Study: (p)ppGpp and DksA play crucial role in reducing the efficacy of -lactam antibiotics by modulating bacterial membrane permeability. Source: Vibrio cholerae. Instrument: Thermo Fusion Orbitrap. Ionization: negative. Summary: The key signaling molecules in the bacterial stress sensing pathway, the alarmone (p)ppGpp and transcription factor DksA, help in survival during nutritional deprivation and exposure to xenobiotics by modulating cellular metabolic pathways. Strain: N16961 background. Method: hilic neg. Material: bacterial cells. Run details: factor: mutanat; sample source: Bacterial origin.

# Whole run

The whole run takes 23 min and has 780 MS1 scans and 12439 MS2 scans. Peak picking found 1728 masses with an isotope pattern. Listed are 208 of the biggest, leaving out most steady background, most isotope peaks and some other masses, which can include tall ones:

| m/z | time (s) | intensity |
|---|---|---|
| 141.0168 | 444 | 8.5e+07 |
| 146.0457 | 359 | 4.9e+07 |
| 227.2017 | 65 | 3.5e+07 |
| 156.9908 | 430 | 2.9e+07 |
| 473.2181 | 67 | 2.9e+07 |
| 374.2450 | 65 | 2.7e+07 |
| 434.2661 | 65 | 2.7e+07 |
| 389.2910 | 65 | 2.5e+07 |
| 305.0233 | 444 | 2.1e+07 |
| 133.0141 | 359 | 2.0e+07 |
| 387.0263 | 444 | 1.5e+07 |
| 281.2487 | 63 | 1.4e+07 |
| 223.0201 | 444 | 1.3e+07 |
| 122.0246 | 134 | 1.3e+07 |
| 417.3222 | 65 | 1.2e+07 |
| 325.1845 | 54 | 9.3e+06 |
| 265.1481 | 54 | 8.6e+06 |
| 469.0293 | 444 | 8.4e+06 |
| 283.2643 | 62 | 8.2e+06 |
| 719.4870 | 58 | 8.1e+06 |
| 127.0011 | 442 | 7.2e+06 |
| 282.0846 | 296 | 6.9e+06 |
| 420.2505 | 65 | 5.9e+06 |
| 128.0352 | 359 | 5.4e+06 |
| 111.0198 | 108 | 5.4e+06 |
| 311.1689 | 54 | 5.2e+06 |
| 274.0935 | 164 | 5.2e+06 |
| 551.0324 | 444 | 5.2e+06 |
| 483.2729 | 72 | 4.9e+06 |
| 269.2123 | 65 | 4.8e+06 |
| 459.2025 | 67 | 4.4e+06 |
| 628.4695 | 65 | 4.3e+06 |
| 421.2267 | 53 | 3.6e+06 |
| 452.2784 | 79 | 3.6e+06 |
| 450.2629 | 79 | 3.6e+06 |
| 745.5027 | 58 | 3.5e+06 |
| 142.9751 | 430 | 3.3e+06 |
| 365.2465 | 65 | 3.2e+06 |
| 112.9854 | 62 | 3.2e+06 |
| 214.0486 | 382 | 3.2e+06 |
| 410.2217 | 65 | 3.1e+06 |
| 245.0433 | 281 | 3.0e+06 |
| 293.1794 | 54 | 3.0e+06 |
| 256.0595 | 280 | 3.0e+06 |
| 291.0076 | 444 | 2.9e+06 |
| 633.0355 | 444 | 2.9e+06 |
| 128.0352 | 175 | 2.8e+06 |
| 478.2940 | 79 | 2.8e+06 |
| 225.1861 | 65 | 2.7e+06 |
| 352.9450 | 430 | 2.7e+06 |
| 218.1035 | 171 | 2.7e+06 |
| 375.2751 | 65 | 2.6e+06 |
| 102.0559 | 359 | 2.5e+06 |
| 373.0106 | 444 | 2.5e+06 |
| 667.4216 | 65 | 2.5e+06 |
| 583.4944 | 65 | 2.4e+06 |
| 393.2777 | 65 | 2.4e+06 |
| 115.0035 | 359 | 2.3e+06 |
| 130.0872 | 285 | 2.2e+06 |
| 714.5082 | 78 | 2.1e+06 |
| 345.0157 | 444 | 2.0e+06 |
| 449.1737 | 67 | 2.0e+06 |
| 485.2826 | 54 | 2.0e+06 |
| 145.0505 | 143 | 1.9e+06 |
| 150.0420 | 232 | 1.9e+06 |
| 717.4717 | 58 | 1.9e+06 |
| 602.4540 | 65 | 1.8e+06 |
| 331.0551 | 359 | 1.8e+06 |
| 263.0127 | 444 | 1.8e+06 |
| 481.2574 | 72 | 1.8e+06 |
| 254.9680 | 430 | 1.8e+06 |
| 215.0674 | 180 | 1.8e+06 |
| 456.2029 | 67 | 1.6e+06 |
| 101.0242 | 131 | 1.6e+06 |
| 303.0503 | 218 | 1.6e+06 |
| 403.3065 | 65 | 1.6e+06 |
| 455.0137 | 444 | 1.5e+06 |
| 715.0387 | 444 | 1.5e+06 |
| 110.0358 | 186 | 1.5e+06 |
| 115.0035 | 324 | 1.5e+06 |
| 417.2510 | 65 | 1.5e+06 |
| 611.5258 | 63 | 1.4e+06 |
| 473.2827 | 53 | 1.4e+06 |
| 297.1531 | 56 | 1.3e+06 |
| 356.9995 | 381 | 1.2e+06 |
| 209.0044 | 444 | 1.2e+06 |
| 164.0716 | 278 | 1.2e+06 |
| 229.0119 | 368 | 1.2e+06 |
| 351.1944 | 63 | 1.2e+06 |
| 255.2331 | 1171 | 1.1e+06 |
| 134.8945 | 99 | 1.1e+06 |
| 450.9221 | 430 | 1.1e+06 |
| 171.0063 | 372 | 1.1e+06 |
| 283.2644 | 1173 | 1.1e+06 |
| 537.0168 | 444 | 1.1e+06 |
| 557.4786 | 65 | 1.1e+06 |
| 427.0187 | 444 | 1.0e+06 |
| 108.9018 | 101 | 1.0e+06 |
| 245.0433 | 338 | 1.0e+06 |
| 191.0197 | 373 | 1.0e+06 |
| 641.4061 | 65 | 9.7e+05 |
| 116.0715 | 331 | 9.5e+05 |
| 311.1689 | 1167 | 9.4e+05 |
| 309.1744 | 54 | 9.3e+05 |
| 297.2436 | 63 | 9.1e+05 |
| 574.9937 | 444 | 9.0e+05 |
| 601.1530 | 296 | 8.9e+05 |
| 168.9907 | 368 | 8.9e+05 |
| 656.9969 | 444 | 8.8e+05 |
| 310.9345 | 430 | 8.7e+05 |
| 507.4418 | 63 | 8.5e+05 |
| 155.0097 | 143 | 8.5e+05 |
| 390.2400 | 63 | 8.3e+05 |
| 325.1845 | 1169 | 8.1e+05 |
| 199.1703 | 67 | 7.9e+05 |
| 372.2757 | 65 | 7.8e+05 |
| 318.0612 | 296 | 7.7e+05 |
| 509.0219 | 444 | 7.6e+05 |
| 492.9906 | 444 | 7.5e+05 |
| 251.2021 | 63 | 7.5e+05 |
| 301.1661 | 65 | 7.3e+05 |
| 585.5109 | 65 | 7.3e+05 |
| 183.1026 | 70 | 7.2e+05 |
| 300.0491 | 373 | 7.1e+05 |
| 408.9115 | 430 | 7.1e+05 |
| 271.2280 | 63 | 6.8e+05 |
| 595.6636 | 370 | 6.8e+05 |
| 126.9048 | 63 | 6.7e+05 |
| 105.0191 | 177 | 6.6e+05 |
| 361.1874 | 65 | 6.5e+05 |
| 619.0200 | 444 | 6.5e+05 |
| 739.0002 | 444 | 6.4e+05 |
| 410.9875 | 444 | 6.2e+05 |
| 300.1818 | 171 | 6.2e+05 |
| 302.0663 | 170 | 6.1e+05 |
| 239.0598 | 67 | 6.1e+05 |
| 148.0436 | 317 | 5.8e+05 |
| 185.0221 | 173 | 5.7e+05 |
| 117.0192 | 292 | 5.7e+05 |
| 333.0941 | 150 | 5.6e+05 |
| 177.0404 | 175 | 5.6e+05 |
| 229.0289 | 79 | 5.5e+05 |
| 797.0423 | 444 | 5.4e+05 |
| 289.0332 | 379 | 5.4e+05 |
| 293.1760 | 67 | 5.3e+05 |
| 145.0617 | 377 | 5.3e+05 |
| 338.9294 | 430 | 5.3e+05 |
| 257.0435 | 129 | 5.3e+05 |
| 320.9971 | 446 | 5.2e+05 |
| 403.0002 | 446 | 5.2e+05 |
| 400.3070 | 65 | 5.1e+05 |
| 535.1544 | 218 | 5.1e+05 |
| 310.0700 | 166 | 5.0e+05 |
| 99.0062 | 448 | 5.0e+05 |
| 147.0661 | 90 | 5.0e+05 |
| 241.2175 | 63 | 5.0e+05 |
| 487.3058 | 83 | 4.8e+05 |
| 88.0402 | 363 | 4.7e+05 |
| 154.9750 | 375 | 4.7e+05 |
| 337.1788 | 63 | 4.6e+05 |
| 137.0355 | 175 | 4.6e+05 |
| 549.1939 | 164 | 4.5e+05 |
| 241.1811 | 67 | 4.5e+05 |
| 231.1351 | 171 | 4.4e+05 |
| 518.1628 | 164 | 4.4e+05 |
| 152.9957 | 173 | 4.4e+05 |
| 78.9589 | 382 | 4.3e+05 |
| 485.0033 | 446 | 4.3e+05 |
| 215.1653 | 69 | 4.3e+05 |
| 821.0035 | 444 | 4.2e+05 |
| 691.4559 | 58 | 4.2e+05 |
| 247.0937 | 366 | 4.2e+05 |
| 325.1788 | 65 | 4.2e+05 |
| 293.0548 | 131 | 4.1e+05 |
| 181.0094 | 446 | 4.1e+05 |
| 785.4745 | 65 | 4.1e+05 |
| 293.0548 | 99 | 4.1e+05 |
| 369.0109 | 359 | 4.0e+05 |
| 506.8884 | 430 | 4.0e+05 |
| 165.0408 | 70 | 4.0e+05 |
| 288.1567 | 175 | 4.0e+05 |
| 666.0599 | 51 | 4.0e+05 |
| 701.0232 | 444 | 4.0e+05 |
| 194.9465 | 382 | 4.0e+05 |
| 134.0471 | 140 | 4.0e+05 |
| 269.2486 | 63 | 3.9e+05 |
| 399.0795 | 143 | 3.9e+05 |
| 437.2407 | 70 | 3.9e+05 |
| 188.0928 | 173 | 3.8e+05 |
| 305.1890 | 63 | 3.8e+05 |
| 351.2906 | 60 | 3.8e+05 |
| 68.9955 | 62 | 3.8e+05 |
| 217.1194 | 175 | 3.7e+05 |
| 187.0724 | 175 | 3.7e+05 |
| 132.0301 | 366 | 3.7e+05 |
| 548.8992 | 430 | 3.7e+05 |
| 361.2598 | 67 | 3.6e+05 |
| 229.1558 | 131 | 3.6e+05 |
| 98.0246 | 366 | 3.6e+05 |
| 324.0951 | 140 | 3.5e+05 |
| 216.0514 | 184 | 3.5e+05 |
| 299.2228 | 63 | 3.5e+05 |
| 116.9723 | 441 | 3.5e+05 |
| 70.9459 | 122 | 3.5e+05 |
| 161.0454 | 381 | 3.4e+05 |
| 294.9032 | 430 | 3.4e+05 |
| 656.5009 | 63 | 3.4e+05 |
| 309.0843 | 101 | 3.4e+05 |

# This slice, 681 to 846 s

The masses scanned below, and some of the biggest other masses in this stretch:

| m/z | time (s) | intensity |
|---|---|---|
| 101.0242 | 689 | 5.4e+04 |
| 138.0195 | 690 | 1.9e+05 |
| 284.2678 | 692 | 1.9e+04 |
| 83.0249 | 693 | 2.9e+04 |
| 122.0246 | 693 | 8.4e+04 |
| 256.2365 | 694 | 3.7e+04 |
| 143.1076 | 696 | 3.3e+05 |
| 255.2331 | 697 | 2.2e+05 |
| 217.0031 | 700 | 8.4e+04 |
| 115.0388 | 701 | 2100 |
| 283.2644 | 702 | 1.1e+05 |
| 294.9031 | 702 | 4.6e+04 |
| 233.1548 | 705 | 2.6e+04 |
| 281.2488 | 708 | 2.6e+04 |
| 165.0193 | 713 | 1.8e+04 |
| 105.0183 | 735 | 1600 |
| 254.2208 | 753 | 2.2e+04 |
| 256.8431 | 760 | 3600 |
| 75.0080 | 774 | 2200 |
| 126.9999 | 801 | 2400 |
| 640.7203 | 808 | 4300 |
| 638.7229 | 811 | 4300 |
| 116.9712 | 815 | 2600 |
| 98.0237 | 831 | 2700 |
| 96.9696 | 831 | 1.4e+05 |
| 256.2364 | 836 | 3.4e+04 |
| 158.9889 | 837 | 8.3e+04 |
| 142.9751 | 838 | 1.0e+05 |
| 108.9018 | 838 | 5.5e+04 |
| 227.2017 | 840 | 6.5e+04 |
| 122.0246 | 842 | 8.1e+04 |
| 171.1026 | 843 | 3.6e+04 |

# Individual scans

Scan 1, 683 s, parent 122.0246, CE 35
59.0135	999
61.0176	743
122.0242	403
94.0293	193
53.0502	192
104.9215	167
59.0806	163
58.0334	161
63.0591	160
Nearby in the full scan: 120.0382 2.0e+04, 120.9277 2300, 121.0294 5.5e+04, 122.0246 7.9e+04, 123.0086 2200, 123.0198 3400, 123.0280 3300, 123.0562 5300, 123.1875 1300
Best ion formula, uncertain: C6H4NO2-. This scan alone may not settle the call.

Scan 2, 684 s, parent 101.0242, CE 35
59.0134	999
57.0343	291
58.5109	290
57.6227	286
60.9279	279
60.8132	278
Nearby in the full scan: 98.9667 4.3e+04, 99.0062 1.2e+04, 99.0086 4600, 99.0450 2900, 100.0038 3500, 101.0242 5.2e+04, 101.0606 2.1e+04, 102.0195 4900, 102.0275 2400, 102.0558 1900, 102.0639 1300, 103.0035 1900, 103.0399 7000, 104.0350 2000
Best ion formula, uncertain: C4H5O3-.
Fragment ions:
57.0343 = C3H5O- loss of CO2
59.0134 = C2H3O2- loss of C2H2O

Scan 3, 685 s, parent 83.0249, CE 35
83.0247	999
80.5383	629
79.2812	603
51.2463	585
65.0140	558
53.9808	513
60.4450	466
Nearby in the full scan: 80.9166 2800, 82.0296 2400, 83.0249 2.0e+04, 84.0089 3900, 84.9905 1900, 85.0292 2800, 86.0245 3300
The ion is C3H3N2O-. This scan alone may not settle the call. Much of the strong signal is not assigned to this ion.

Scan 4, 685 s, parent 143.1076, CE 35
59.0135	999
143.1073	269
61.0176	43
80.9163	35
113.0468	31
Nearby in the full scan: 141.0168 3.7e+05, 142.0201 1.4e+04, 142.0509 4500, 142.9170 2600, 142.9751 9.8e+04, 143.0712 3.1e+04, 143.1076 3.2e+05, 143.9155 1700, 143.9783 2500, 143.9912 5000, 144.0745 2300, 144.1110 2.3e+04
Likely formula C8H16O2 ([M-H]-, ion C8H15O2-).
Possible structures for C8H16O2 [M-H]- (probability):
27% octanoate, CCCCCCCC(=O)O
6% Hexyl acetate, CCCCCCOC(C)=O
67% other
Fragment ions:
59.0135 = C2H3O2- loss of C6H12
143.1073 = precursor

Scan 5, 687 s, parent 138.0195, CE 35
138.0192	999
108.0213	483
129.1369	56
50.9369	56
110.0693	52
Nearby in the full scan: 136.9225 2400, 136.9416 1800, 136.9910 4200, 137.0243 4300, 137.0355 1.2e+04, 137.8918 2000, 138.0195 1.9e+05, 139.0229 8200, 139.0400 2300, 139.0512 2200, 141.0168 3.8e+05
Best ion formula, uncertain: C6H4NO3-.

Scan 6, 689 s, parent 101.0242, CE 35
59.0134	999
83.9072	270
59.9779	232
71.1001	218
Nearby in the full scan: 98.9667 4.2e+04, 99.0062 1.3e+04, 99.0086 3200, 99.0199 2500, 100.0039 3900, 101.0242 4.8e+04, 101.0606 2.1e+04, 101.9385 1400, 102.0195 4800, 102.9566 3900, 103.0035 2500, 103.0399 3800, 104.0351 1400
The ion is C4H5O3-. This scan alone may not settle the call.
Fragment ions:
59.0134 = C2H3O2- loss of C2H2O

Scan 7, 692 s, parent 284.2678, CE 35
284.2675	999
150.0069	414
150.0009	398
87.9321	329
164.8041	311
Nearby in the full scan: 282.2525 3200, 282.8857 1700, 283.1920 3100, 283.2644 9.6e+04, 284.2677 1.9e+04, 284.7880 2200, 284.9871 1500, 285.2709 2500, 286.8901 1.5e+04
Best ion formula, uncertain: C18H35O2-. The selected precursor is its M+1 isotope peak.

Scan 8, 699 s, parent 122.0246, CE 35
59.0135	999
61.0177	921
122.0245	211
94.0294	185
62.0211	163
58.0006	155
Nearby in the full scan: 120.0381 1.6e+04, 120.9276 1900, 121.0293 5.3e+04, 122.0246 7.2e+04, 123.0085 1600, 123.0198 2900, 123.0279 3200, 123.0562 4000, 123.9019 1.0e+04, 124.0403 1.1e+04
Likely formula C6H5NO2 ([M-H]-, ion C6H4NO2-).

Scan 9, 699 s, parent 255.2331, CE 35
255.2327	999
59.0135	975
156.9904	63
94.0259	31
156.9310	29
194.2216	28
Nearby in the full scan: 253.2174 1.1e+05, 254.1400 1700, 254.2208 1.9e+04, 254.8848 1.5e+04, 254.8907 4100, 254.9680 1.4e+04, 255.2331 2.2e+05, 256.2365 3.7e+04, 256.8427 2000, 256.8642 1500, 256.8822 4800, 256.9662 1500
Likely formula C16H32O2 ([M-H]-, ion C16H31O2-).
Possible structures for C16H32O2 [M-H]- (probability):
16% Tetradecyl acetate, CCCCCCCCCCCCCCOC(C)=O
4% tetradecan-2-yl acetate, CCCCCCCCCCCCC(C)OC(C)=O
80% other
Fragment ions:
59.0135 = C2H3O2-
255.2327 = precursor

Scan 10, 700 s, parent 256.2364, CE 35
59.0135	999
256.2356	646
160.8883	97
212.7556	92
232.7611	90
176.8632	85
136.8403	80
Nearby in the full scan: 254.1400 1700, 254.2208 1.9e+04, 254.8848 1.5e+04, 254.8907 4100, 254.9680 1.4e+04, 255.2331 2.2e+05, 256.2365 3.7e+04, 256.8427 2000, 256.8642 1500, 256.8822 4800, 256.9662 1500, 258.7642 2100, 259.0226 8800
The ion is C16H31O2-. The selected precursor is its M+1 isotope peak.

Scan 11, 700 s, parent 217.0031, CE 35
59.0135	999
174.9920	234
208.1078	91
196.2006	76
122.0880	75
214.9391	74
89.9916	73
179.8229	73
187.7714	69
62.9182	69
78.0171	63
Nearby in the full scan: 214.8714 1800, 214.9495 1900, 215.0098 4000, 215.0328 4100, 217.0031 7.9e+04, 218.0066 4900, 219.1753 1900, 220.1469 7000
Neutral losses: C2H2O to 174.9920. Tentative formulas, best first: C4H11O6P2- 0.12. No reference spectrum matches.

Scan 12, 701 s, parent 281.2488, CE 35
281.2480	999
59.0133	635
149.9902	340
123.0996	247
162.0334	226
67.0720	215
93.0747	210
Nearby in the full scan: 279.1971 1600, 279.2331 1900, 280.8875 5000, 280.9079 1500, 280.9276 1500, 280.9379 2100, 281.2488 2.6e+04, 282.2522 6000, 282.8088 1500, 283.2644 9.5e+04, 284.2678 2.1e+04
Best ion formula, uncertain: C18H33O2-. This scan alone may not settle the call.

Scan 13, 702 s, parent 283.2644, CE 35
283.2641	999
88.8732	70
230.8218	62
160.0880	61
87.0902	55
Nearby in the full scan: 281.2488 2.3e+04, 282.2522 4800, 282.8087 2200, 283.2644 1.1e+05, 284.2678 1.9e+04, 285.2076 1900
Best ion formula, uncertain: C18H35O2-.

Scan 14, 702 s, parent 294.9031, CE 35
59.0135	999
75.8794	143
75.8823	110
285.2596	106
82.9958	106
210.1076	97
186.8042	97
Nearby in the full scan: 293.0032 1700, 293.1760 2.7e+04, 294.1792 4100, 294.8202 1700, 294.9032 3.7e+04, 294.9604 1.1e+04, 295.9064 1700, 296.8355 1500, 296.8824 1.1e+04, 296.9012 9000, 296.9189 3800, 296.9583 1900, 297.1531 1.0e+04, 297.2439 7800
Reads as salt cluster ion (C4H6O8ClK2-). This scan alone may not settle the call.

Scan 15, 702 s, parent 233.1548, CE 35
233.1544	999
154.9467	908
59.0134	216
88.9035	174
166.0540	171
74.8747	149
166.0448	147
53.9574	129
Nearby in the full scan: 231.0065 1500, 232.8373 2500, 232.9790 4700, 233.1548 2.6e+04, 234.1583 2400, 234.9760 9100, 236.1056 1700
Best ion formula, uncertain: C15H21O2-. This scan alone may not settle the call. Much of the strong signal is not assigned to this ion.

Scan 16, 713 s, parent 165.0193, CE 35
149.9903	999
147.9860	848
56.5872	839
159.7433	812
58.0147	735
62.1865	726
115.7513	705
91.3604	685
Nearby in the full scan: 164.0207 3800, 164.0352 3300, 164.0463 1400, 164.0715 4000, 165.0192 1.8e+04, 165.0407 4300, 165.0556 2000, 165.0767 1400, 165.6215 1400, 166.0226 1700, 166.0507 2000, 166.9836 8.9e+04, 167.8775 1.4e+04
Best ion formula, uncertain: C8H5O4-. Much of the strong signal is not assigned to this ion.

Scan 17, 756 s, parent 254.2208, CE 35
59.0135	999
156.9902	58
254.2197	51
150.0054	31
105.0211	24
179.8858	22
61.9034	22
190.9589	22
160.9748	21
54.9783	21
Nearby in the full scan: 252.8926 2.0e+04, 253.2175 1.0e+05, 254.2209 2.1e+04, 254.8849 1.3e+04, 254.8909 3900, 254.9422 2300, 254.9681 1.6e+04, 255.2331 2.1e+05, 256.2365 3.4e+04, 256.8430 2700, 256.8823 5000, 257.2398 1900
Best ion formula, uncertain: C16H29O2-. The selected precursor is its M+1 isotope peak. The spectrum may be mixed.

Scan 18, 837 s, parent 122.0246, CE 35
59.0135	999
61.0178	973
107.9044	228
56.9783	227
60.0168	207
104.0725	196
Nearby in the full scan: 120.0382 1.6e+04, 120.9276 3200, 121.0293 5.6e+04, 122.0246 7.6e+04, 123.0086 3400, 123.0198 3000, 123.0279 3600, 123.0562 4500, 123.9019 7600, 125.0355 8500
The ion is C6H4NO2-. This scan alone may not settle the call.

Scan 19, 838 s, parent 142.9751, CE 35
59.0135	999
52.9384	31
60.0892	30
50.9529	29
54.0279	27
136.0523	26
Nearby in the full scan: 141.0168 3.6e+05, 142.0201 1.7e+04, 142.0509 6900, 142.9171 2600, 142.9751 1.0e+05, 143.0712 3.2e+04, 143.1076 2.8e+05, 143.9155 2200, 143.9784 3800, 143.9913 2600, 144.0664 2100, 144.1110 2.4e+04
Best ion formula, uncertain: C2H4ClO5-. Another ion of the same compound would help confirm this. The spectrum may be mixed.

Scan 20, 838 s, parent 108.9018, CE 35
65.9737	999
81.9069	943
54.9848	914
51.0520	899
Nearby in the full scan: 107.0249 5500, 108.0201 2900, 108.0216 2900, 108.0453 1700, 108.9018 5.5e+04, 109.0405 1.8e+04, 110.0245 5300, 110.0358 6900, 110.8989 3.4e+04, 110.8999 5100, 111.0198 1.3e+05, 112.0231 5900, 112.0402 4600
Reads as inorganic or metal-containing ion.

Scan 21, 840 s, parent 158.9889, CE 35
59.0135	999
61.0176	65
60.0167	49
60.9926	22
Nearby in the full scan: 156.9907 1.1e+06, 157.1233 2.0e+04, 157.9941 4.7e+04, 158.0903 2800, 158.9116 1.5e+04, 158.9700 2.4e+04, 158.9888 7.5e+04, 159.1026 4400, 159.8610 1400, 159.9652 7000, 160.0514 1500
Tentative formulas, best first: C3H8ClO3S- 0.09. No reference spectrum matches.

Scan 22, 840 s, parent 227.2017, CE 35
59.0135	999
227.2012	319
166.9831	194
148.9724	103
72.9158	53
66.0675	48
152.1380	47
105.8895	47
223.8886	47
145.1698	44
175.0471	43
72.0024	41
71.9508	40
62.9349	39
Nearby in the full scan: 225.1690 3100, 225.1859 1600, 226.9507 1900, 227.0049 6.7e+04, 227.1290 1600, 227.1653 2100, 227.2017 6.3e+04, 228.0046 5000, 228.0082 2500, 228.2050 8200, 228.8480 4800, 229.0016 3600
Likely formula C14H28O2 ([M-H]-, ion C14H27O2-). This scan alone may not settle the call. The spectrum may be mixed.
Possible structures for C14H28O2 [M-H]- (probability):
22% Dodecyl acetate, CCCCCCCCCCCCOC(C)=O
78% other
Fragment ions:
59.0135 = C2H3O2-
227.2012 = precursor

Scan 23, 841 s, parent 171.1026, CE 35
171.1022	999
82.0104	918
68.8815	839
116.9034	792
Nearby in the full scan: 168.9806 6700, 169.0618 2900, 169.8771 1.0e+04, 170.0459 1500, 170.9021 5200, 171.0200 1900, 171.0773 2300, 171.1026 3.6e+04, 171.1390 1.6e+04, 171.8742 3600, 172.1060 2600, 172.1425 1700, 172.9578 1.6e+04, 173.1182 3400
Best ion formula, uncertain: C9H15O3-. This scan alone may not settle the call. Much of the strong signal is not assigned to this ion.

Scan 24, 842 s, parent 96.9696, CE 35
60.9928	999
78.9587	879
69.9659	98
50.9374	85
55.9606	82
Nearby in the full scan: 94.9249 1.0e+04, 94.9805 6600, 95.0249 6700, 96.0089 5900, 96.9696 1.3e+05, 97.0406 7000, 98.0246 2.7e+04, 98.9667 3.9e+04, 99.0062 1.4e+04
Reads as inorganic or metal-containing ion.

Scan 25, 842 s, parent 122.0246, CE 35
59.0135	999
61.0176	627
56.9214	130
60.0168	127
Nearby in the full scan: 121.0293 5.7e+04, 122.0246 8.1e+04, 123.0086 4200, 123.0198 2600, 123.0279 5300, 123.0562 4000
The ion is C6H4NO2-. This scan alone may not settle the call.

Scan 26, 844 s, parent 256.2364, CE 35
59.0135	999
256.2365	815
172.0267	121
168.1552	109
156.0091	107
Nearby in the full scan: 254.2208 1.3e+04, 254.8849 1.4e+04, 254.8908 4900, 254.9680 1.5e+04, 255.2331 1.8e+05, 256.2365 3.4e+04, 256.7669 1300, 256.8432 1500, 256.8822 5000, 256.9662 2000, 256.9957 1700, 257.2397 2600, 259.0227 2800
Likely formula C16H32O2 ([M-H]-, ion C16H31O2-). The selected precursor is its M+1 isotope peak.

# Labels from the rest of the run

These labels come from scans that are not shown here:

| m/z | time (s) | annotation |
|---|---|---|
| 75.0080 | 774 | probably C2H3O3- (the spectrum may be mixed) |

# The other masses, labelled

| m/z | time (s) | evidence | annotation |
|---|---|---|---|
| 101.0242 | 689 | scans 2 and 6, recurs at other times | tentatively C4H5O3- (perhaps background, or a peak's tail) |
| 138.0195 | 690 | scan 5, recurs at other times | tentatively C6H4NO3- (perhaps background, or a peak's tail) |
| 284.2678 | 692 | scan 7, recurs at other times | perhaps an isotope peak of C18H35O2- (perhaps background, or a peak's tail) |
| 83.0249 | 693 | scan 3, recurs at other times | probably C3H3N2O- (the spectrum may be mixed) (perhaps background, or a peak's tail) |
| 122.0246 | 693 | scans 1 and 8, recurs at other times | probably C6H5NO2 [M-H]- (perhaps background, or a peak's tail) |
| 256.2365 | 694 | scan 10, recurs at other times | perhaps an isotope peak of C16H31O2- (perhaps background, or a peak's tail) |
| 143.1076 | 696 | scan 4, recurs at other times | probably C8H16O2 [M-H]- (perhaps background, or a peak's tail) |
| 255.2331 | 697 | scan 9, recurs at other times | probably C16H32O2 [M-H]- (perhaps background, or a peak's tail) |
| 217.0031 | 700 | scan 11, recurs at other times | unknown (perhaps background, or a peak's tail) |
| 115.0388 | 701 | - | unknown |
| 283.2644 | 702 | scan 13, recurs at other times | tentatively C18H35O2- (perhaps background, or a peak's tail) |
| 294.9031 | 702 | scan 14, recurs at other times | probably a salt cluster ion (perhaps background, or a peak's tail) |
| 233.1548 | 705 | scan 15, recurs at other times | tentatively C15H21O2- (the spectrum may be mixed) (perhaps background, or a peak's tail) |
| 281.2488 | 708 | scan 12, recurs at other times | tentatively C18H33O2- (perhaps background, or a peak's tail) |
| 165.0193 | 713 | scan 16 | tentatively C8H5O4- (the spectrum may be mixed) |
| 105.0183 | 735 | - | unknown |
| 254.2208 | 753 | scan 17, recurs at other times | perhaps an isotope peak of C16H29O2- (perhaps background, or a peak's tail) |
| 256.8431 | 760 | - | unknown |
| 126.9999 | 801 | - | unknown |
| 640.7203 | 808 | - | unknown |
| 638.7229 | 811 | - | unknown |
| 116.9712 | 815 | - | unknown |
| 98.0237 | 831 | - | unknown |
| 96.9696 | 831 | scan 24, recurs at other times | probably an inorganic or metal-containing ion (perhaps background, or a peak's tail) |
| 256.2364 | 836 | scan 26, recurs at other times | perhaps an isotope peak of C16H31O2- (perhaps background, or a peak's tail) |
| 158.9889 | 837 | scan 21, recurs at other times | unknown (perhaps background, or a peak's tail) |
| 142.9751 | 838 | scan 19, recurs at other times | tentatively C2H4ClO5- (the spectrum may be mixed) (perhaps background, or a peak's tail) |
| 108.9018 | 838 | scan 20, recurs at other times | probably an inorganic or metal-containing ion (perhaps background, or a peak's tail) |
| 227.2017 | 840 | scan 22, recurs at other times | probably C14H28O2 [M-H]- (the spectrum may be mixed) (perhaps background, or a peak's tail) |
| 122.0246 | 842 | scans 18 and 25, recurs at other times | probably C6H4NO2- (perhaps background, or a peak's tail) |
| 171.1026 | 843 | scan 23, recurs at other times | tentatively C9H15O3- (the spectrum may be mixed) (perhaps background, or a peak's tail) |